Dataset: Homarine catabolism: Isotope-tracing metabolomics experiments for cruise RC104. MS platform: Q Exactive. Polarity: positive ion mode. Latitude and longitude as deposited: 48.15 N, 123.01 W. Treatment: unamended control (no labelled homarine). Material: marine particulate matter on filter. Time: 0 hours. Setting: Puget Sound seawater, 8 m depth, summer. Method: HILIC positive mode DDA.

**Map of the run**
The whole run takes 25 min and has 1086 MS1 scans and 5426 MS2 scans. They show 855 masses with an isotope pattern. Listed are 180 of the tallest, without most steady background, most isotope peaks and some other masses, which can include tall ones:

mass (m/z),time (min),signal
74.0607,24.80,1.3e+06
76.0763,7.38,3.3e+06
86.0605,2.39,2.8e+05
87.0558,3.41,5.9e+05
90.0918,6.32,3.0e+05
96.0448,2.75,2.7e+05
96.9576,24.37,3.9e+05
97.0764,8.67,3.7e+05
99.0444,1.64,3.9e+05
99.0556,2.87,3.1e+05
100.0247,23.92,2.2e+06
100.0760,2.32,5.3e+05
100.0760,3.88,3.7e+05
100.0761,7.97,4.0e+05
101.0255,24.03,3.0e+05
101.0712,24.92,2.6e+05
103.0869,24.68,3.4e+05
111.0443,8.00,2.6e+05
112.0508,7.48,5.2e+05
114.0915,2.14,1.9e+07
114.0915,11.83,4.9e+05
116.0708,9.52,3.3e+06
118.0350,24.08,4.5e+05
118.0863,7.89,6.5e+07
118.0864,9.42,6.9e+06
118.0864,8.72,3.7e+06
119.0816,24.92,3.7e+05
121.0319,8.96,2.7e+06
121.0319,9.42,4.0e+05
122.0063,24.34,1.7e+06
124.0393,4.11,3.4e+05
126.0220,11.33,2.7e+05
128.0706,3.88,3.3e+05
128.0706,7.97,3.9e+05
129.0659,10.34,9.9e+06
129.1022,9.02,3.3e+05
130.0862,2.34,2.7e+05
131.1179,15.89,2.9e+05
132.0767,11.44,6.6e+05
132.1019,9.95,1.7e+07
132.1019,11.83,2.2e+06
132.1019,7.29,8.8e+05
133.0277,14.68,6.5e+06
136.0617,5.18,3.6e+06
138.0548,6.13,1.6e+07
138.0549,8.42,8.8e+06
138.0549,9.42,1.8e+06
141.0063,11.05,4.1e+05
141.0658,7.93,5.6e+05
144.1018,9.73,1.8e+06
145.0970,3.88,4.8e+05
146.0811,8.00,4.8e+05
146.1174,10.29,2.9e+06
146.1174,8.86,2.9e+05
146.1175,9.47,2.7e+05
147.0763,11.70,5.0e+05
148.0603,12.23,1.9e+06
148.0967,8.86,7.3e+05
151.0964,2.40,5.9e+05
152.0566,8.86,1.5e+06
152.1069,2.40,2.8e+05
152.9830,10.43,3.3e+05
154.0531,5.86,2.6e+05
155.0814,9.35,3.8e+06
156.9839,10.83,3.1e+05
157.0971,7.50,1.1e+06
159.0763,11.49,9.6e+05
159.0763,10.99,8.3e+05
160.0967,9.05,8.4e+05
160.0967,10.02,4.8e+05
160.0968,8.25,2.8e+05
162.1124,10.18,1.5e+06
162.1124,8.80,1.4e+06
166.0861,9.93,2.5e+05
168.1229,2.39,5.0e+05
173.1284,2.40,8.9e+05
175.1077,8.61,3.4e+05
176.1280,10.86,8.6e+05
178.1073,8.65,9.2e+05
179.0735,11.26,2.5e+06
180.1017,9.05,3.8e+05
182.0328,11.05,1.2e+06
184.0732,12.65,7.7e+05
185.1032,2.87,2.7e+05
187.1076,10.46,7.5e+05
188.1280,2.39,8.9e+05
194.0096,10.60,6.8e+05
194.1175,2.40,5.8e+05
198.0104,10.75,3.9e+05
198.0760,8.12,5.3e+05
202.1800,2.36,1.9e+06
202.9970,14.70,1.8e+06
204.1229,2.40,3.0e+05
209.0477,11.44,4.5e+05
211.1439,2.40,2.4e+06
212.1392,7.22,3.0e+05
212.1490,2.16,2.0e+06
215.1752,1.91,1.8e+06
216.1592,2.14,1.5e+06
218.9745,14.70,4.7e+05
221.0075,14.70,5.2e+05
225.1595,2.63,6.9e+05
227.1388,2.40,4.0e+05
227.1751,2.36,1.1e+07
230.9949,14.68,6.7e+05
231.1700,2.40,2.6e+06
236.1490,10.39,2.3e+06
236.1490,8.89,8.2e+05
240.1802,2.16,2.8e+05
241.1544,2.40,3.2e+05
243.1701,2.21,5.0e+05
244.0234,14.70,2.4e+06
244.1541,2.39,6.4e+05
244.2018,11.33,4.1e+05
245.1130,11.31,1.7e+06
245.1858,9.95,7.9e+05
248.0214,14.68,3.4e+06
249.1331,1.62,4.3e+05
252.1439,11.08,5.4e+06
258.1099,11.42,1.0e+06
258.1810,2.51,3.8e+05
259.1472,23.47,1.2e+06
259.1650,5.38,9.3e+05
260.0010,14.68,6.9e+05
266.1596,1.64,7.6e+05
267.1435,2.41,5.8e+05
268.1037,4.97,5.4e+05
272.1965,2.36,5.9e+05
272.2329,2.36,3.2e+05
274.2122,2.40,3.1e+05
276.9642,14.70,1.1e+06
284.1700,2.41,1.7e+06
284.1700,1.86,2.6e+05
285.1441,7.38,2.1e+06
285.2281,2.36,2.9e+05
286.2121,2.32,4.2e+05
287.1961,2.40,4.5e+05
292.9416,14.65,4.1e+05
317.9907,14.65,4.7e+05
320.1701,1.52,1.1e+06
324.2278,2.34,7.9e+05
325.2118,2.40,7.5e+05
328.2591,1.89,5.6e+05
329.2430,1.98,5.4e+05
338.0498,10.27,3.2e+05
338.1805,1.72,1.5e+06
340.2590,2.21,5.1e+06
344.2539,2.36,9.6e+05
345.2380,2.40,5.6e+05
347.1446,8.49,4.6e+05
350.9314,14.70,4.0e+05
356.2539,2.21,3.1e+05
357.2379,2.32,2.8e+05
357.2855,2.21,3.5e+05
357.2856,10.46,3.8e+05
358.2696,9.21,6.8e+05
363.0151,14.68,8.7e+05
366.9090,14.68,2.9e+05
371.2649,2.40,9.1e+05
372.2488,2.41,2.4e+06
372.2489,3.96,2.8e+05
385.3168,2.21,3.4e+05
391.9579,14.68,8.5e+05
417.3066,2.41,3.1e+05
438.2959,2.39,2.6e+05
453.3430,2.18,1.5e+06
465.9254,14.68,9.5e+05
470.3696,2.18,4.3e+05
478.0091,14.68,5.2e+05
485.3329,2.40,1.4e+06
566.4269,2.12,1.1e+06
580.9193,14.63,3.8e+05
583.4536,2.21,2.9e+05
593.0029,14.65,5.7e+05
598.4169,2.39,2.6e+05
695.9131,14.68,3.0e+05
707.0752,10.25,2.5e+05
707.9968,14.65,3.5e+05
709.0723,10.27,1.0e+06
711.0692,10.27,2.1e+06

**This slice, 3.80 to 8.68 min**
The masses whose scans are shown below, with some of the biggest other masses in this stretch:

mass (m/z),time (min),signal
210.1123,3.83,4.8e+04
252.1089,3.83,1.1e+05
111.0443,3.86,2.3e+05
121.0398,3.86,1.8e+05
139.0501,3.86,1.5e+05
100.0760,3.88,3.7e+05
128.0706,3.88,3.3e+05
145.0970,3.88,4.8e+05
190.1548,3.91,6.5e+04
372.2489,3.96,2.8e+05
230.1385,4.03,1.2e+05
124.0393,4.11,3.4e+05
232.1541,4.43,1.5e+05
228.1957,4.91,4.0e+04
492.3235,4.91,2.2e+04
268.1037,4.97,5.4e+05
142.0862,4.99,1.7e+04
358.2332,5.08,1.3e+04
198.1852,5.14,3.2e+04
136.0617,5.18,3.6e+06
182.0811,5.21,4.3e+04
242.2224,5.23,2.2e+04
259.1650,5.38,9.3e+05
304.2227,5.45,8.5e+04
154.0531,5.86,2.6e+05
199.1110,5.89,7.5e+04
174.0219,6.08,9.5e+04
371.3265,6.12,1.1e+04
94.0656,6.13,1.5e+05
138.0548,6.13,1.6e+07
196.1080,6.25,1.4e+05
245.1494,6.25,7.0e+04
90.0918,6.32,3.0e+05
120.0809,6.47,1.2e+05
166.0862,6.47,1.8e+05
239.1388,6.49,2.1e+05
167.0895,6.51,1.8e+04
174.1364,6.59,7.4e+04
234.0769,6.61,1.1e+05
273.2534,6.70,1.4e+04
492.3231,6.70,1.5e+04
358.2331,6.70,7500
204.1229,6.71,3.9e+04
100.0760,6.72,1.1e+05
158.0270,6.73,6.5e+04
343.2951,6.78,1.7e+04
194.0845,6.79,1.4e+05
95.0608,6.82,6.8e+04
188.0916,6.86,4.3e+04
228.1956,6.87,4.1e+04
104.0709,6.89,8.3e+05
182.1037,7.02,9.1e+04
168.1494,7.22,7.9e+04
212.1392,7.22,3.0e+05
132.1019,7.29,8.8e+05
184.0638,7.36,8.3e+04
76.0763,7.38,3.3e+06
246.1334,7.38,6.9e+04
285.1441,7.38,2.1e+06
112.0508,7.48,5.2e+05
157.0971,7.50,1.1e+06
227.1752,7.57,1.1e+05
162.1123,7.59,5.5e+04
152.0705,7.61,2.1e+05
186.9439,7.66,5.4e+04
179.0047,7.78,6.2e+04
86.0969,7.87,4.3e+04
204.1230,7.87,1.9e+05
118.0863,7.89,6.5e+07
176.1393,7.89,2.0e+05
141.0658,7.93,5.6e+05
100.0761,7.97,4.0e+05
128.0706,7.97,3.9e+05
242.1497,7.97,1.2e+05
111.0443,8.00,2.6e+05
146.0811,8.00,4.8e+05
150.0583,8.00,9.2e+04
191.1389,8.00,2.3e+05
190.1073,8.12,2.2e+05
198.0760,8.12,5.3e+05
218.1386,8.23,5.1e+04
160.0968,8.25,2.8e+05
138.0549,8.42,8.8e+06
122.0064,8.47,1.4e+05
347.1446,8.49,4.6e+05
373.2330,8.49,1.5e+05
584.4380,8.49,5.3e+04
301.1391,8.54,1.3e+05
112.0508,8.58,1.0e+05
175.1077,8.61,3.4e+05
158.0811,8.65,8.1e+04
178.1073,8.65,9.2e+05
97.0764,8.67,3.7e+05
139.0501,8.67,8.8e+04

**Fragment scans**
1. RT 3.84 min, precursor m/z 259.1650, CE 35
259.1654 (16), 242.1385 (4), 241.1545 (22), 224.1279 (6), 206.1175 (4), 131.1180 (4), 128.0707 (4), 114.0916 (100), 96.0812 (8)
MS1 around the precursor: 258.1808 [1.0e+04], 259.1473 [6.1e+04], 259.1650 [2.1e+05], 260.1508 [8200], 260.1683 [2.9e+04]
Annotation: Composition C12H23N2O4+; not identified further. (p = 1.00). Likely class: Fatty Acyls.
Fragment ions: 96.0812: C6H10N+; 114.0916: C6H12NO+; 128.0707: C6H10NO2+; 206.1175: C12H16NO2+ (loss of 2 H2O + NH3); 224.1279: C12H18NO3+ (loss of H2O + NH3); 241.1545: C12H21N2O3+ (loss of H2O); 242.1385: C12H20NO4+ (loss of NH3); 259.1654: C12H23N2O4+ (precursor)

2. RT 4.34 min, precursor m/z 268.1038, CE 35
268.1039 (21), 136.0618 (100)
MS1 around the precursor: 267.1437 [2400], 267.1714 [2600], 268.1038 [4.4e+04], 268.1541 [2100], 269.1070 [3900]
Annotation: Composition C10H14N5O4+; not identified further. (p = 0.93).
Fragment ions: 136.0618: C5H6N5+; 268.1039: C10H14N5O4+ (precursor)
Ranked candidates for C10H13N5O4 [M+H]+: 2-(hydroxymethyl)-5-(2-imino-1H-purin-9-yl)oxolane-3,4-diol, N=c1nc2c(c[nH]1)ncn2C1OC(CO)C(O)C1O, p=0.14; Adenosine, Nc1ncnc2c1ncn2C1OC(CO)C(O)C1O, p=0.08; 2-(6-aminopurin-9-yl)-5-methoxyoxolane-3,4-diol, COC1OC(n2cnc3c(N)ncnc32)C(O)C1O, p=0.07; something else, p=0.71

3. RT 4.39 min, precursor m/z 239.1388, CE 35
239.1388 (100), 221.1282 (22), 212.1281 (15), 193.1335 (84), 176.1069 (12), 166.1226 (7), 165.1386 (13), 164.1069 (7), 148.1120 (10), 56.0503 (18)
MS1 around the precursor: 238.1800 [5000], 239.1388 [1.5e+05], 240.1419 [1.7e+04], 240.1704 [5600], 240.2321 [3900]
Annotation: Composition C12H19N2O3+; not identified further. (p = 0.98). Likely class: Carboxylic acids and derivatives.
Fragment ions: 56.0503: C3H6N+; 148.1120: C10H14N+ (loss of C2H5NO3); 164.1069: C10H14NO+ (loss of C2H5NO2); 165.1386: C10H17N2+ (loss of C2H2O3); 166.1226: C10H16NO+ (loss of C2H3NO2); 176.1069: C11H14NO+ (loss of CH5NO2); 193.1335: C11H17N2O+ (loss of CH2O2); 212.1281: C11H18NO3+ (loss of HCN); 221.1282: C12H17N2O2+ (loss of H2O); 239.1388: C12H19N2O3+ (precursor)
Ranked candidates for C12H18N2O3 [M+H]+: O=C(O)C1C2CNCC(C2)C2CCCC(=O)N21, p=0.04; 2-amino-6-(2-formyl-5-methylpyrrol-1-yl)hexanoic acid, Cc1ccc(C=O)n1CCCCC(N)C(=O)O (in silico), p=0.04; O=C(O)C1CC2(CN1)CC1(CCCC1)NC2=O, p=0.03; something else, p=0.89

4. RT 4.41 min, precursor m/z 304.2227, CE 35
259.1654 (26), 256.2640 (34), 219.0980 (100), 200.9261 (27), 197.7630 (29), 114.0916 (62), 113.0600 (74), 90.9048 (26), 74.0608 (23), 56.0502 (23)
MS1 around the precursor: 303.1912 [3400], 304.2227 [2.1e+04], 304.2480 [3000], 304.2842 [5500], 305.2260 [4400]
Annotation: Losses from the precursor: C2H7N to 259.1654. Low-mass fragments fit 114.0916 C6H12NO+, 113.0600 C6H9O2+.

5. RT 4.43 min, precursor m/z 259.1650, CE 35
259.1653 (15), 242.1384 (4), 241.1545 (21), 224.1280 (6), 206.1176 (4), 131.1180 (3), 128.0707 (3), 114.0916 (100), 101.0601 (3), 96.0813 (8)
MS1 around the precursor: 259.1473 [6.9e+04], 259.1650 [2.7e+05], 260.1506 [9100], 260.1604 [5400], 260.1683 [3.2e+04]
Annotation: Composition C12H23N2O4+; not identified further. (p = 1.00). Likely class: Fatty Acyls.
Fragment ions: 96.0813: C6H10N+; 114.0916: C6H12NO+; 206.1176: C12H16NO2+ (loss of 2 H2O + NH3); 224.1280: C12H18NO3+ (loss of H2O + NH3); 241.1545: C12H21N2O3+ (loss of H2O); 242.1384: C12H20NO4+ (loss of NH3); 259.1653: C12H23N2O4+ (precursor)

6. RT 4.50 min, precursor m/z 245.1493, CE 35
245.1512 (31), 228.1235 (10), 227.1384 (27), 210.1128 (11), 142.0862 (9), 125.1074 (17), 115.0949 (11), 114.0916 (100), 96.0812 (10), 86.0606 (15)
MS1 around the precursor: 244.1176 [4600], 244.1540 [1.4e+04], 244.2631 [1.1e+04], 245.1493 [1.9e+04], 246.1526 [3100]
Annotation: Composition C11H21N2O4+; not identified further. (p = 0.98).
Fragment ions: 86.0606: C4H8NO+; 96.0812: C6H10N+; 114.0916: C6H12NO+; 125.1074: C7H13N2+; 142.0862: C7H12NO2+; 210.1128: C11H16NO3+ (loss of H2O + NH3); 228.1235: C11H18NO4+ (loss of NH3); 245.1512: C11H21N2O4+ (precursor)

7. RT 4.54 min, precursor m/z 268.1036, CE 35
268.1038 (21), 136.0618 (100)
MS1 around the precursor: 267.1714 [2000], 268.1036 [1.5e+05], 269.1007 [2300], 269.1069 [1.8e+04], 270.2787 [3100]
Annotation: [M+H]+ of C10H13N5O4, probably Adenosine, Nc1ncnc2c1ncn2C1OC(CO)C(O)C1O. This scan alone may not settle the call. (p = 0.73).
Fragment ions: 136.0618: C5H6N5+ protonated adenine; 268.1038: C10H14N5O4+ (precursor)
Ranked candidates for C10H13N5O4 [M+H]+: Adenosine, Nc1ncnc2c1ncn2C1OC(CO)C(O)C1O, p=0.73; something else, p=0.27

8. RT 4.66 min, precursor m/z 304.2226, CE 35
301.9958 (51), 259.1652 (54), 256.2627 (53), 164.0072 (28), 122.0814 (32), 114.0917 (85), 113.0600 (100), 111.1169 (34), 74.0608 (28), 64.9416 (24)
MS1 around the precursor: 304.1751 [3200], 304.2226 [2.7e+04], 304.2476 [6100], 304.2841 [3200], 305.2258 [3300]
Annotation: Losses from the precursor: C2H7N to 259.1652. Low-mass fragments fit 122.0814 C4H12NO3+, 114.0917 C6H12NO+, 113.0600 C6H9O2+, 111.1169 C8H15+. Formula candidates: C14H30N3O4+, score 0.32.

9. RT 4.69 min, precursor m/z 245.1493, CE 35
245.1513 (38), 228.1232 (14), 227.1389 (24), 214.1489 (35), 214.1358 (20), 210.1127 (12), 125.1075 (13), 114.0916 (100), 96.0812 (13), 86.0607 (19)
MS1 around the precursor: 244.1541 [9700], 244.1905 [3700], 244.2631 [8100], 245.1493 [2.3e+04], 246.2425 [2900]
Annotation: C11H21N2O4+; most likely C11H20N2O4 as [M+H]+. No structure assigned. (p = 0.85).
Fragment ions: 86.0607: C4H8NO+; 96.0812: C6H10N+; 114.0916: C6H12NO+; 125.1075: C7H13N2+; 210.1127: C11H16NO3+ (loss of H2O + NH3); 227.1389: C11H19N2O3+ (loss of H2O); 228.1232: C11H18NO4+ (loss of NH3); 245.1513: C11H21N2O4+ (precursor)

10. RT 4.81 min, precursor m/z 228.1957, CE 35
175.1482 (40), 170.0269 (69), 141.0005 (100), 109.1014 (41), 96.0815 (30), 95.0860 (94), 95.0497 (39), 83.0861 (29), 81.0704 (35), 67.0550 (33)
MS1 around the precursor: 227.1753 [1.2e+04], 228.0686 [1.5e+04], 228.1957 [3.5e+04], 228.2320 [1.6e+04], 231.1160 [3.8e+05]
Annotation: C13H26NO2+; most likely C13H25NO2 as [M+H]+. No structure assigned. (p = 0.72) The spectrum may be mixed.
Fragment ions: 67.0550: C5H7+; 81.0704: C6H9+; 83.0861: C6H11+; 95.0497: C6H7O+; 95.0860: C7H11+; 96.0815: C6H10N+; 109.1014: C8H13+; 175.1482: C13H19+ (loss of 2 H2O + NH3)
Ranked candidates for C13H25NO2 [M+H]+: 13-aminotridec-8-enoic acid, NCCCCC=CCCCCCCC(=O)O, p=0.33; something else, p=0.67

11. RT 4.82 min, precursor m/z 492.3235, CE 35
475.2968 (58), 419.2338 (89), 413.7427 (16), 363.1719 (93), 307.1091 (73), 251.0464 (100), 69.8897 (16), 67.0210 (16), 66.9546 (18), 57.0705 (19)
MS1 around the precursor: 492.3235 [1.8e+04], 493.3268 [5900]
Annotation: C28H47NO4P+; most likely C28H43O4P as [M+NH4]+. No structure assigned.

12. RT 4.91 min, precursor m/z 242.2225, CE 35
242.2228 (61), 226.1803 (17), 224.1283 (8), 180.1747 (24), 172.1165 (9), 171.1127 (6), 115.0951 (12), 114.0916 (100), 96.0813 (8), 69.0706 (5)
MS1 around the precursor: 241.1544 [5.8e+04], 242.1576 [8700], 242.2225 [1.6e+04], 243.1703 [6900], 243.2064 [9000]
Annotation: Formula candidates: C13H28N3O+, score 0.77. If right, neutral C13H27N3O, [M+H]+. Under C13H28N3O+: fragment formulas: 180.1747 C12H22N+, 114.0916 C6H12NO+, 96.0813 C6H10N+, 69.0706 C5H9+. The spectrum may be mixed.

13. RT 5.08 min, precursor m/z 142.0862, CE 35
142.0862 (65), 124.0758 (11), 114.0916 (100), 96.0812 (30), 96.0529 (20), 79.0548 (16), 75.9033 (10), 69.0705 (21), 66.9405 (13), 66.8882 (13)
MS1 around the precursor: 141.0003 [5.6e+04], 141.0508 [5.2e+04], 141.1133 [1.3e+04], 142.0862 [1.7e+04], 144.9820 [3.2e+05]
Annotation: Composition C7H12NO2+; not identified further. (p = 1.00).
Fragment ions: 69.0705: C5H9+ (loss of C2H3NO2); 79.0548: C6H7+ (loss of CH5NO2); 96.0812: C6H10N+ (loss of CH2O2); 114.0916: C6H12NO+ (loss of CO); 124.0758: C7H10NO+ (loss of H2O); 142.0862: C7H12NO2+ (precursor)

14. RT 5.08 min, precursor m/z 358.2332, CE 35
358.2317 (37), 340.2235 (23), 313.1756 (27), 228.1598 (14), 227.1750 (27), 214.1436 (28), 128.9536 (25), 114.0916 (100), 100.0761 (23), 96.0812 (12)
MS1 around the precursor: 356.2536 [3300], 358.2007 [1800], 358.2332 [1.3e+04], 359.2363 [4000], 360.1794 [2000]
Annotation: Ion formula probably C17H32N3O5+. Another ion of the same compound would help confirm this. (p = 0.89).
Fragment ions: 96.0812: C6H10N+; 100.0761: C5H10NO+; 114.0916: C6H12NO+; 214.1436: C11H20NO3+; 227.1750: C12H23N2O2+; 228.1598: C12H22NO3+; 340.2235: C17H30N3O4+ (loss of H2O); 358.2317: C17H32N3O5+ (precursor)

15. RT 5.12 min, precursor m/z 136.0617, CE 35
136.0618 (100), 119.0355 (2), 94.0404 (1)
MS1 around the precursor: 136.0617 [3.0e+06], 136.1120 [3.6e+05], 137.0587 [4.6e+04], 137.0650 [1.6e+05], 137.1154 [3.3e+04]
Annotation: Composition C5H6N5+; not identified further. (p = 1.00).
Fragment ions: 94.0404: C4H4N3+ (loss of CH2N2); 119.0355: C5H3N4+ (loss of NH3); 136.0618: C5H6N5+ (precursor)

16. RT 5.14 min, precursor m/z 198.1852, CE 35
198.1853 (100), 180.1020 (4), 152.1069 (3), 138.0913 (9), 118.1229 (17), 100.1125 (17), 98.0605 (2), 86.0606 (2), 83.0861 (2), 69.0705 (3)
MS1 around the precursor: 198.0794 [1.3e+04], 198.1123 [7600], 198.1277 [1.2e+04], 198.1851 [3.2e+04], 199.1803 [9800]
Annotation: Composition C12H24NO+; not identified further. (p = 0.99).
Fragment ions: 69.0705: C5H9+; 83.0861: C6H11+; 86.0606: C4H8NO+; 98.0605: C5H8NO+; 100.1125: C6H14N+ (loss of C6H10O); 118.1229: C6H16NO+ (loss of C6H8); 198.1853: C12H24NO+ (precursor)

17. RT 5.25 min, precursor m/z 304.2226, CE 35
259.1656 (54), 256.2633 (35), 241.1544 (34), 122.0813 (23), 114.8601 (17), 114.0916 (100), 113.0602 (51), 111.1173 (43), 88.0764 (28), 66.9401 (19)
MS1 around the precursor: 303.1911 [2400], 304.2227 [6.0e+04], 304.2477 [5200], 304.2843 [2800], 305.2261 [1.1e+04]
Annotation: Losses from the precursor: C2H7N to 259.1656. Low-mass fragments fit 122.0813 C4H12NO3+, 114.0916 C6H12NO+, 113.0602 C6H9O2+, 111.1173 C8H15+, 88.0764 C4H10NO+. Formula candidates: C14H30N3O4+, score 0.28.

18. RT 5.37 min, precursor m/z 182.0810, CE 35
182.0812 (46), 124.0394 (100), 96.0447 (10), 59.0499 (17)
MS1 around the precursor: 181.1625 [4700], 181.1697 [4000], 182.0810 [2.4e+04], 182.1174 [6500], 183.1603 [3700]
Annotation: C9H12NO3+; most likely C9H11NO3 as [M+H]+. No structure assigned. (p = 0.91). Likely class: Pyridines and derivatives.
Fragment ions: 59.0499: C3H7O+; 96.0447: C5H6NO+ (loss of C4H6O2); 124.0394: C6H6NO2+ (loss of C3H6O); 182.0812: C9H12NO3+ (precursor)
Ranked candidates for C9H11NO3 [M+H]+: 2-methoxyethyl pyridine-2-carboxylate, COCCOC(=O)c1ccccn1, p=0.19; 3-hydroxypropyl pyridine-2-carboxylate, O=C(OCCCO)c1ccccn1, p=0.06; something else, p=0.75

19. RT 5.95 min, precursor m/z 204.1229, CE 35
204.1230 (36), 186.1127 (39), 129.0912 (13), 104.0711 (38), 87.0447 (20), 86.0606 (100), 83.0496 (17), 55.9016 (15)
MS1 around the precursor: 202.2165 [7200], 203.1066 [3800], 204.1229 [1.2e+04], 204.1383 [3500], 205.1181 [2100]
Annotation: Composition C9H18NO4+; not identified further. (p = 1.00). Likely class: Carboxylic acids and derivatives.
Fragment ions: 83.0496: C5H7O+; 86.0606: C4H8NO+; 87.0447: C4H7O2+; 104.0711: C4H10NO2+; 129.0912: C7H13O2+ (loss of C2H5NO2); 186.1127: C9H16NO3+ (loss of H2O); 204.1230: C9H18NO4+ (precursor)

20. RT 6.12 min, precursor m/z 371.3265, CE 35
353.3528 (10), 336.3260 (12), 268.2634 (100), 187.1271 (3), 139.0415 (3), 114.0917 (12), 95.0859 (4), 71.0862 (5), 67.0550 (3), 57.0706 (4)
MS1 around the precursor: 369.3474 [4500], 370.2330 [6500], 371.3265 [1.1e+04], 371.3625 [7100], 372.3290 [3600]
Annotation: Composition C21H43N2O3+; not identified further. (p = 1.00).
Fragment ions: 57.0706: C4H9+; 71.0862: C5H11+; 114.0917: C6H12NO+; 268.2634: C17H34NO+

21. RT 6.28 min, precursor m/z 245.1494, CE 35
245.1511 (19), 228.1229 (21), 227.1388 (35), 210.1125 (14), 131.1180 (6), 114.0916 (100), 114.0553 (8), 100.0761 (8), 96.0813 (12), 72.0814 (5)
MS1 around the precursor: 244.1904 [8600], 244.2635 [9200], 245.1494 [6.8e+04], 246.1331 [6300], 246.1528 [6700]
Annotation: C11H21N2O4+; most likely C11H20N2O4 as [M+H]+. No structure assigned. (p = 0.86).
Fragment ions: 72.0814: C4H10N+; 96.0813: C6H10N+; 100.0761: C5H10NO+; 114.0553: C5H8NO2+; 114.0916: C6H12NO+; 131.1180: C6H15N2O+; 210.1125: C11H16NO3+ (loss of H2O + NH3); 227.1388: C11H19N2O3+ (loss of H2O); 228.1229: C11H18NO4+ (loss of NH3); 245.1511: C11H21N2O4+ (precursor)

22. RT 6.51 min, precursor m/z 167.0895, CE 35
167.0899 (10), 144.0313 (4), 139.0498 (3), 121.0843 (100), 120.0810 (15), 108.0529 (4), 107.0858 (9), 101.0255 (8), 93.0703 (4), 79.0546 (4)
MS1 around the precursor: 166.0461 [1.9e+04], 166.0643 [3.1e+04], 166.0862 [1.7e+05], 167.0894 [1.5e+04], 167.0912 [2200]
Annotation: Composition C9H12NO2+; not identified further. The selected precursor is its M+1 isotope peak. The spectrum may be mixed.

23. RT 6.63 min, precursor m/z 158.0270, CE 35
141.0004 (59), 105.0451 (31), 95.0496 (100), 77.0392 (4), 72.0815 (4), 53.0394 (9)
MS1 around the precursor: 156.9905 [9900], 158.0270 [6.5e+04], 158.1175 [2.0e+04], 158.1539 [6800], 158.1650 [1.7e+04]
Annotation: Composition C6H8NO2S+; not identified further. (p = 1.00). Likely class: Benzene and substituted derivatives.
Fragment ions: 53.0394: C4H5+; 77.0392: C6H5+ (loss of H3NO2S); 95.0496: C6H7O+ (loss of HNOS); 141.0004: C6H5O2S+ (loss of NH3)

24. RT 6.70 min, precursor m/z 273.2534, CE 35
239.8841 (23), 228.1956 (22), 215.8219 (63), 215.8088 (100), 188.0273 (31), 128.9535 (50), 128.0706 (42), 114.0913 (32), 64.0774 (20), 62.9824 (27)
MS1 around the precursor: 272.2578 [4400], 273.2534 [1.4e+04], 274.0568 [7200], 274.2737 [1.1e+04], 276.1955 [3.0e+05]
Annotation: Losses from the precursor: C2H7N to 228.1956. Low-mass fragments fit 114.0913 C6H12NO+.

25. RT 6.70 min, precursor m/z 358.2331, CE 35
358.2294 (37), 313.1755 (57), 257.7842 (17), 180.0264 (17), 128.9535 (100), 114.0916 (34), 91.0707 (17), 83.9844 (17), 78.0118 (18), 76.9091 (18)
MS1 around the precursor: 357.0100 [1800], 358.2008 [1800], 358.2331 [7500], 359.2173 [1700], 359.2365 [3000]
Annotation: Losses from the precursor: C2H7N to 313.1755. Low-mass fragments fit 114.0916 C6H12NO+.

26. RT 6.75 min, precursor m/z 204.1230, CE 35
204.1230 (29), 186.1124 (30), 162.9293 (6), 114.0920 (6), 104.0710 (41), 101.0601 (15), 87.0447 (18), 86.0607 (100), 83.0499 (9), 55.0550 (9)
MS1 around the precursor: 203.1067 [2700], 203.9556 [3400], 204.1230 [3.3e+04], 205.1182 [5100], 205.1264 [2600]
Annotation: Composition C9H18NO4+; not identified further. (p = 1.00). Likely class: Carboxylic acids and derivatives.
Fragment ions: 55.0550: C4H7+; 83.0499: C5H7O+; 86.0607: C4H8NO+; 87.0447: C4H7O2+; 101.0601: C5H9O2+; 104.0710: C4H10NO2+; 114.0920: C6H12NO+ (loss of C3H6O3); 186.1124: C9H16NO3+ (loss of H2O); 204.1230: C9H18NO4+ (precursor)

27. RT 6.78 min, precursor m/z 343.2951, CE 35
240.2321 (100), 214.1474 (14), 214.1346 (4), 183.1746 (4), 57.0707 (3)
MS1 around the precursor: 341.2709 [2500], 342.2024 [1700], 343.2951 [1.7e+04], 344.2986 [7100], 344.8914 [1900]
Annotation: Composition C19H39N2O3+; not identified further. (p = 1.00). Likely class: Carboxylic acids and derivatives.
Fragment ions: 240.2321: C15H30NO+

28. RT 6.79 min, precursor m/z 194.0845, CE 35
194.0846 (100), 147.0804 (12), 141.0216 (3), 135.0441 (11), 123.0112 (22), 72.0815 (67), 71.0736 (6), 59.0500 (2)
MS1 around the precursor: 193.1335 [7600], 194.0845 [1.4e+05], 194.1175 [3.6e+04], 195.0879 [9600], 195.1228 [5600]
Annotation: Ion formula probably C7H16NO3S+. (p = 0.77).
Fragment ions: 72.0815: C4H10N+; 123.0112: C3H7O3S+ (loss of C4H9N); 194.0846: C7H16NO3S+ (precursor)

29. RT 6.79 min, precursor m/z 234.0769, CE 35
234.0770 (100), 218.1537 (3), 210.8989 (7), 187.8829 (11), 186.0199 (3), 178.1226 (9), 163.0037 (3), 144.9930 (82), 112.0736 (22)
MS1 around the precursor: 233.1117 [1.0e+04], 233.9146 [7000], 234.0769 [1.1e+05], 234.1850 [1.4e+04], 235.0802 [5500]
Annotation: [M+Na]+ of C7H17NO4S; best candidate, uncertain: C[N+](C)(CCO)CCCS(=O)(=O)[O-]. (p = 0.54). Likely class: Organic sulfonic acids and derivatives.
Fragment ions: 112.0736: C4H11NNaO+; 144.9930: C3H6NaO3S+ (loss of C4H11NO); 234.0770: C7H17NNaO4S+ (precursor)
Ranked candidates for C7H17NO4S [M+Na]+: C[N+](C)(CCO)CCCS(=O)(=O)[O-], p=0.54; something else, p=0.46

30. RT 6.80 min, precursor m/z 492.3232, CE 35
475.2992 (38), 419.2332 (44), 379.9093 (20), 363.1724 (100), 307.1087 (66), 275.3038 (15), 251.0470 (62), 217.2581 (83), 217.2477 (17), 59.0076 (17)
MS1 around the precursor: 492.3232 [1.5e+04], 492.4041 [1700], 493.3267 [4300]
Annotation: Ion formula probably C28H47NO4P+. This scan alone may not settle the call.

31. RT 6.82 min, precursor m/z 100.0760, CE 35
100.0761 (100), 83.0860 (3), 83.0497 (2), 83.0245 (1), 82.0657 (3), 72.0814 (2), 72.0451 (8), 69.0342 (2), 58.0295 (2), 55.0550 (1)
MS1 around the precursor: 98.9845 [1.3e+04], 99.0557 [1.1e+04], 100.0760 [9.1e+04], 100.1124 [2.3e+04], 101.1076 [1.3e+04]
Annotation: C5H10NO+; most likely C5H9NO as [M+H]+. No structure assigned. (p = 0.88).
Fragment ions: 55.0550: C4H7+ (loss of CH3NO); 58.0295: C2H4NO+ (loss of C3H6); 69.0342: C4H5O+ (loss of CH5N); 72.0451: C3H6NO+ (loss of C2H4); 72.0814: C4H10N+ (loss of CO); 82.0657: C5H8N+ (loss of H2O); 83.0497: C5H7O+ (loss of NH3); 100.0761: C5H10NO+ (precursor)
Ranked candidates for C5H9NO [M+H]+: Butyl isocyanate, CCCCN=C=O, p=0.17; 4-ethylazetidin-2-one, CCC1CC(=O)N1, p=0.07; something else, p=0.76

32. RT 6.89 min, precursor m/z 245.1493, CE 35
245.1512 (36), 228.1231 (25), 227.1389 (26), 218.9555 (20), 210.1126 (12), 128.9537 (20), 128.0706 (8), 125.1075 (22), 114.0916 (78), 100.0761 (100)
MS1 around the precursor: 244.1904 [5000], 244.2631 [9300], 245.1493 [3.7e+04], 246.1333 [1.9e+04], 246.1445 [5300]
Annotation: Composition C11H21N2O4+; not identified further. (p = 0.94).
Fragment ions: 100.0761: C5H10NO+; 114.0916: C6H12NO+; 125.1075: C7H13N2+; 128.0706: C6H10NO2+; 210.1126: C11H16NO3+ (loss of H2O + NH3); 227.1389: C11H19N2O3+ (loss of H2O); 228.1231: C11H18NO4+ (loss of NH3); 245.1512: C11H21N2O4+ (precursor)

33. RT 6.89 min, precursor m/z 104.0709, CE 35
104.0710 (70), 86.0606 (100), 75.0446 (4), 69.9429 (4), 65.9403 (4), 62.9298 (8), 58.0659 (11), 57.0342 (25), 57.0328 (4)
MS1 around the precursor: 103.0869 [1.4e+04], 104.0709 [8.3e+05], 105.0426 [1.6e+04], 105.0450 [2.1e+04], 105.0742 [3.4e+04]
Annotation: [M+H]+ of C4H9NO2, probably 3-aminoisobutanoic acid, CC(CN)C(=O)O. (p = 0.77).
Fragment ions: 57.0328: C3H5O+ (loss of CH5NO); 57.0342: C3H5O+ (loss of CH5NO); 58.0659: C3H8N+ (loss of CH2O2); 75.0446: C3H7O2+ (loss of CH3N); 86.0606: C4H8NO+ (loss of H2O); 104.0710: C4H10NO2+ (precursor)
Ranked candidates for C4H9NO2 [M+H]+: 3-aminoisobutanoic acid, CC(CN)C(=O)O, p=0.77; something else, p=0.23

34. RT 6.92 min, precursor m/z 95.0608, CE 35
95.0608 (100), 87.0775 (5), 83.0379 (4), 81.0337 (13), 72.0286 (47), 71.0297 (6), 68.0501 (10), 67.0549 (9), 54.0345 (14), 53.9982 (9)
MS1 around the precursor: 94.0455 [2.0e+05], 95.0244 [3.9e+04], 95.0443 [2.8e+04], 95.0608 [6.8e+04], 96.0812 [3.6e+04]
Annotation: Low-mass fragments fit 68.0501 C4H6N+, 67.0549 C5H7+. The spectrum may be mixed.

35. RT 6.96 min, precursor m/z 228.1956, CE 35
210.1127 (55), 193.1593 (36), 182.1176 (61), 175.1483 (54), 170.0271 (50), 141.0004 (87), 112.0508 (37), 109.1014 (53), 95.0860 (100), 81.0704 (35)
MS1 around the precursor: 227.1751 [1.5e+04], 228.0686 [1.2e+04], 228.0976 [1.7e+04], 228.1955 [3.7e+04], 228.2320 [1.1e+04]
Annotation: C13H26NO2+; most likely C13H25NO2 as [M+H]+. No structure assigned. (p = 0.71) The spectrum may be mixed.
Fragment ions: 81.0704: C6H9+; 95.0860: C7H11+; 109.1014: C8H13+; 175.1483: C13H19+ (loss of 2 H2O + NH3); 193.1593: C13H21O+ (loss of H2O + NH3)
Ranked candidates for C13H25NO2 [M+H]+: 13-aminotridec-8-enoic acid, NCCCCC=CCCCCCCC(=O)O, p=0.33; something else, p=0.67

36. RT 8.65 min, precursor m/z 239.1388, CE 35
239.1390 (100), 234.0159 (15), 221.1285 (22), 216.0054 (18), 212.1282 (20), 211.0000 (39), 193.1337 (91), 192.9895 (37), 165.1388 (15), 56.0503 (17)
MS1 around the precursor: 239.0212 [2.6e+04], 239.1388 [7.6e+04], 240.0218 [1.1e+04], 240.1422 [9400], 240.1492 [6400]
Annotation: Ion formula probably C12H19N2O3+. (p = 0.71).
Fragment ions: 56.0503: C3H6N+; 165.1388: C10H17N2+ (loss of C2H2O3); 193.1337: C11H17N2O+ (loss of CH2O2); 212.1282: C11H18NO3+ (loss of HCN); 221.1285: C12H17N2O2+ (loss of H2O); 239.1390: C12H19N2O3+ (precursor)

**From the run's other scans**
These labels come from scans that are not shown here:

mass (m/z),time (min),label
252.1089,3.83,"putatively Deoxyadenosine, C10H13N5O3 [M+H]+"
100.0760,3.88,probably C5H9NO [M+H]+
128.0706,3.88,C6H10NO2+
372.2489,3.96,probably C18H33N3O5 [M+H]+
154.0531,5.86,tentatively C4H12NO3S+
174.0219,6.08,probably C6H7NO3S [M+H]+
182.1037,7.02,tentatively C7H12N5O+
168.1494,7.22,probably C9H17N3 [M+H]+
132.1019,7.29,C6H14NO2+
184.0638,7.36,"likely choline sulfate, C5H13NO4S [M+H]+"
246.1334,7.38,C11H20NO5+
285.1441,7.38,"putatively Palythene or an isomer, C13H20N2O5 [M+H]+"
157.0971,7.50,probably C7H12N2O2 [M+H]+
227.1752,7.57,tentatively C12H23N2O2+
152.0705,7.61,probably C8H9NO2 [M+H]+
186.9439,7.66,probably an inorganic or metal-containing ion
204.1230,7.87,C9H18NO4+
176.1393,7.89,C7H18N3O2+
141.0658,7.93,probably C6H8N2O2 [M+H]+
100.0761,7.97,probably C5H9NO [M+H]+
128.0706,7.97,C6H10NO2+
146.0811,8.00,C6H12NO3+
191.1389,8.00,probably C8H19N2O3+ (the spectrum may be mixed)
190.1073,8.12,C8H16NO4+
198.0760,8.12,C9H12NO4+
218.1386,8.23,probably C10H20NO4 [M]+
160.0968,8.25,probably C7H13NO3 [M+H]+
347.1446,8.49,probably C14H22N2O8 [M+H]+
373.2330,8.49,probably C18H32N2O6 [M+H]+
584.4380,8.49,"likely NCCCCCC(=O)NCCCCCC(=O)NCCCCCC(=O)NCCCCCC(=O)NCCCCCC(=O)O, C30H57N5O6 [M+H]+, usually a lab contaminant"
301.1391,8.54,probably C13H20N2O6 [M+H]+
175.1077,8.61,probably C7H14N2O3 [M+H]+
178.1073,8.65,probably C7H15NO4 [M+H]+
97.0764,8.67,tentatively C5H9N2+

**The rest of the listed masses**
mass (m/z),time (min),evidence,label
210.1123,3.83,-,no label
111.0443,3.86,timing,probably [M+H-NH3]+ of the molecule that gives 128.0706 (C6H9NO2)
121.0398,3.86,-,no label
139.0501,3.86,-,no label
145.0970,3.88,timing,probably [M+NH4]+ of the molecule that gives 128.0706 (C6H9NO2)
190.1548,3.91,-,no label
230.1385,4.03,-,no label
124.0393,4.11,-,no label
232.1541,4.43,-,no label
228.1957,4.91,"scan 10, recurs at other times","probably C13H25NO2 [M+H]+ (the spectrum may be mixed) (perhaps background, or a peak's tail)"
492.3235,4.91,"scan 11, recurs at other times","probably C28H43O4P [M+NH4]+ (perhaps background, or a peak's tail)"
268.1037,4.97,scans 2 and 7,"likely Adenosine, C10H13N5O4 [M+H]+"
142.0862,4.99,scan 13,C7H12NO2+
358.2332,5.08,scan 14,tentatively C17H32N3O5+
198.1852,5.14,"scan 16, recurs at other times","C12H24NO+ (perhaps background, or a peak's tail)"
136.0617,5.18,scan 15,C5H6N5+
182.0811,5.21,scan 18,probably C9H11NO3 [M+H]+
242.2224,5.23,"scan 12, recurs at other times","no label (perhaps background, or a peak's tail)"
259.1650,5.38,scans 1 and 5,C12H23N2O4+
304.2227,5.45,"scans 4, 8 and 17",no label
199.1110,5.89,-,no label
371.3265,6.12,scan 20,C21H43N2O3+
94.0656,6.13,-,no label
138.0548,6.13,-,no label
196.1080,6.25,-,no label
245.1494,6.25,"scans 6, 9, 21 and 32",probably C11H20N2O4 [M+H]+
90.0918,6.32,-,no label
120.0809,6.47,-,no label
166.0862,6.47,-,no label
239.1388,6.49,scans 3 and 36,C12H19N2O3+
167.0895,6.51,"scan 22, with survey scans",probably an isotope peak of 166.0862
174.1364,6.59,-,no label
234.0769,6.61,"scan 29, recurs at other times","tentatively C[N+](C)(CCO)CCCS(=O)(=O)[O-], C7H17NO4S [M+Na]+, usually a lab contaminant (perhaps background, or a peak's tail)"
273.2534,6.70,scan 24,no label
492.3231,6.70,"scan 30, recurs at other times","tentatively C28H47NO4P+ (perhaps background, or a peak's tail)"
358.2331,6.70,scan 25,no label
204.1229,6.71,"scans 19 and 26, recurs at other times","C9H18NO4+ (perhaps background, or a peak's tail)"
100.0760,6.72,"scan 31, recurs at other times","probably C5H9NO [M+H]+ (perhaps background, or a peak's tail)"
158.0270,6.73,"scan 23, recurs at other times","C6H8NO2S+ (perhaps background, or a peak's tail)"
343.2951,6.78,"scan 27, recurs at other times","C19H39N2O3+ (perhaps background, or a peak's tail)"
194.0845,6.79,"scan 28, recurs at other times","tentatively C7H16NO3S+ (perhaps background, or a peak's tail)"
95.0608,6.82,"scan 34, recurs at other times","no label (perhaps background, or a peak's tail)"
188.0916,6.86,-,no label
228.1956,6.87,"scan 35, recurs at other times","probably C13H25NO2 [M+H]+ (the spectrum may be mixed) (perhaps background, or a peak's tail)"
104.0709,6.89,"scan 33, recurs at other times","likely 3-aminoisobutanoic acid, C4H9NO2 [M+H]+ (perhaps background, or a peak's tail)"
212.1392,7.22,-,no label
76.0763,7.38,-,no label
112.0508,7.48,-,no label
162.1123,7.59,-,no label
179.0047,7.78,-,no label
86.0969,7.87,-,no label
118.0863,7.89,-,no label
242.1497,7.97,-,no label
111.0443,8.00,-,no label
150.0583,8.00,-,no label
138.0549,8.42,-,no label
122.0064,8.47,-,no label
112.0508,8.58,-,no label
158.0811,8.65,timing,probably [M+H-NH3]+ of the molecule that gives 175.1077 (C7H14N2O3)
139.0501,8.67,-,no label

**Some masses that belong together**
- At 3.88 min, 3 masses probably come from one molecule, C6H9NO2: 128.0706 [M+H]+, 145.0970 [M+NH4]+ and 111.0443 [M+H-NH3]+.
- At 8.61 min, 2 masses probably come from one molecule, C7H14N2O3: 175.1077 [M+H]+ and 158.0811 [M+H-NH3]+.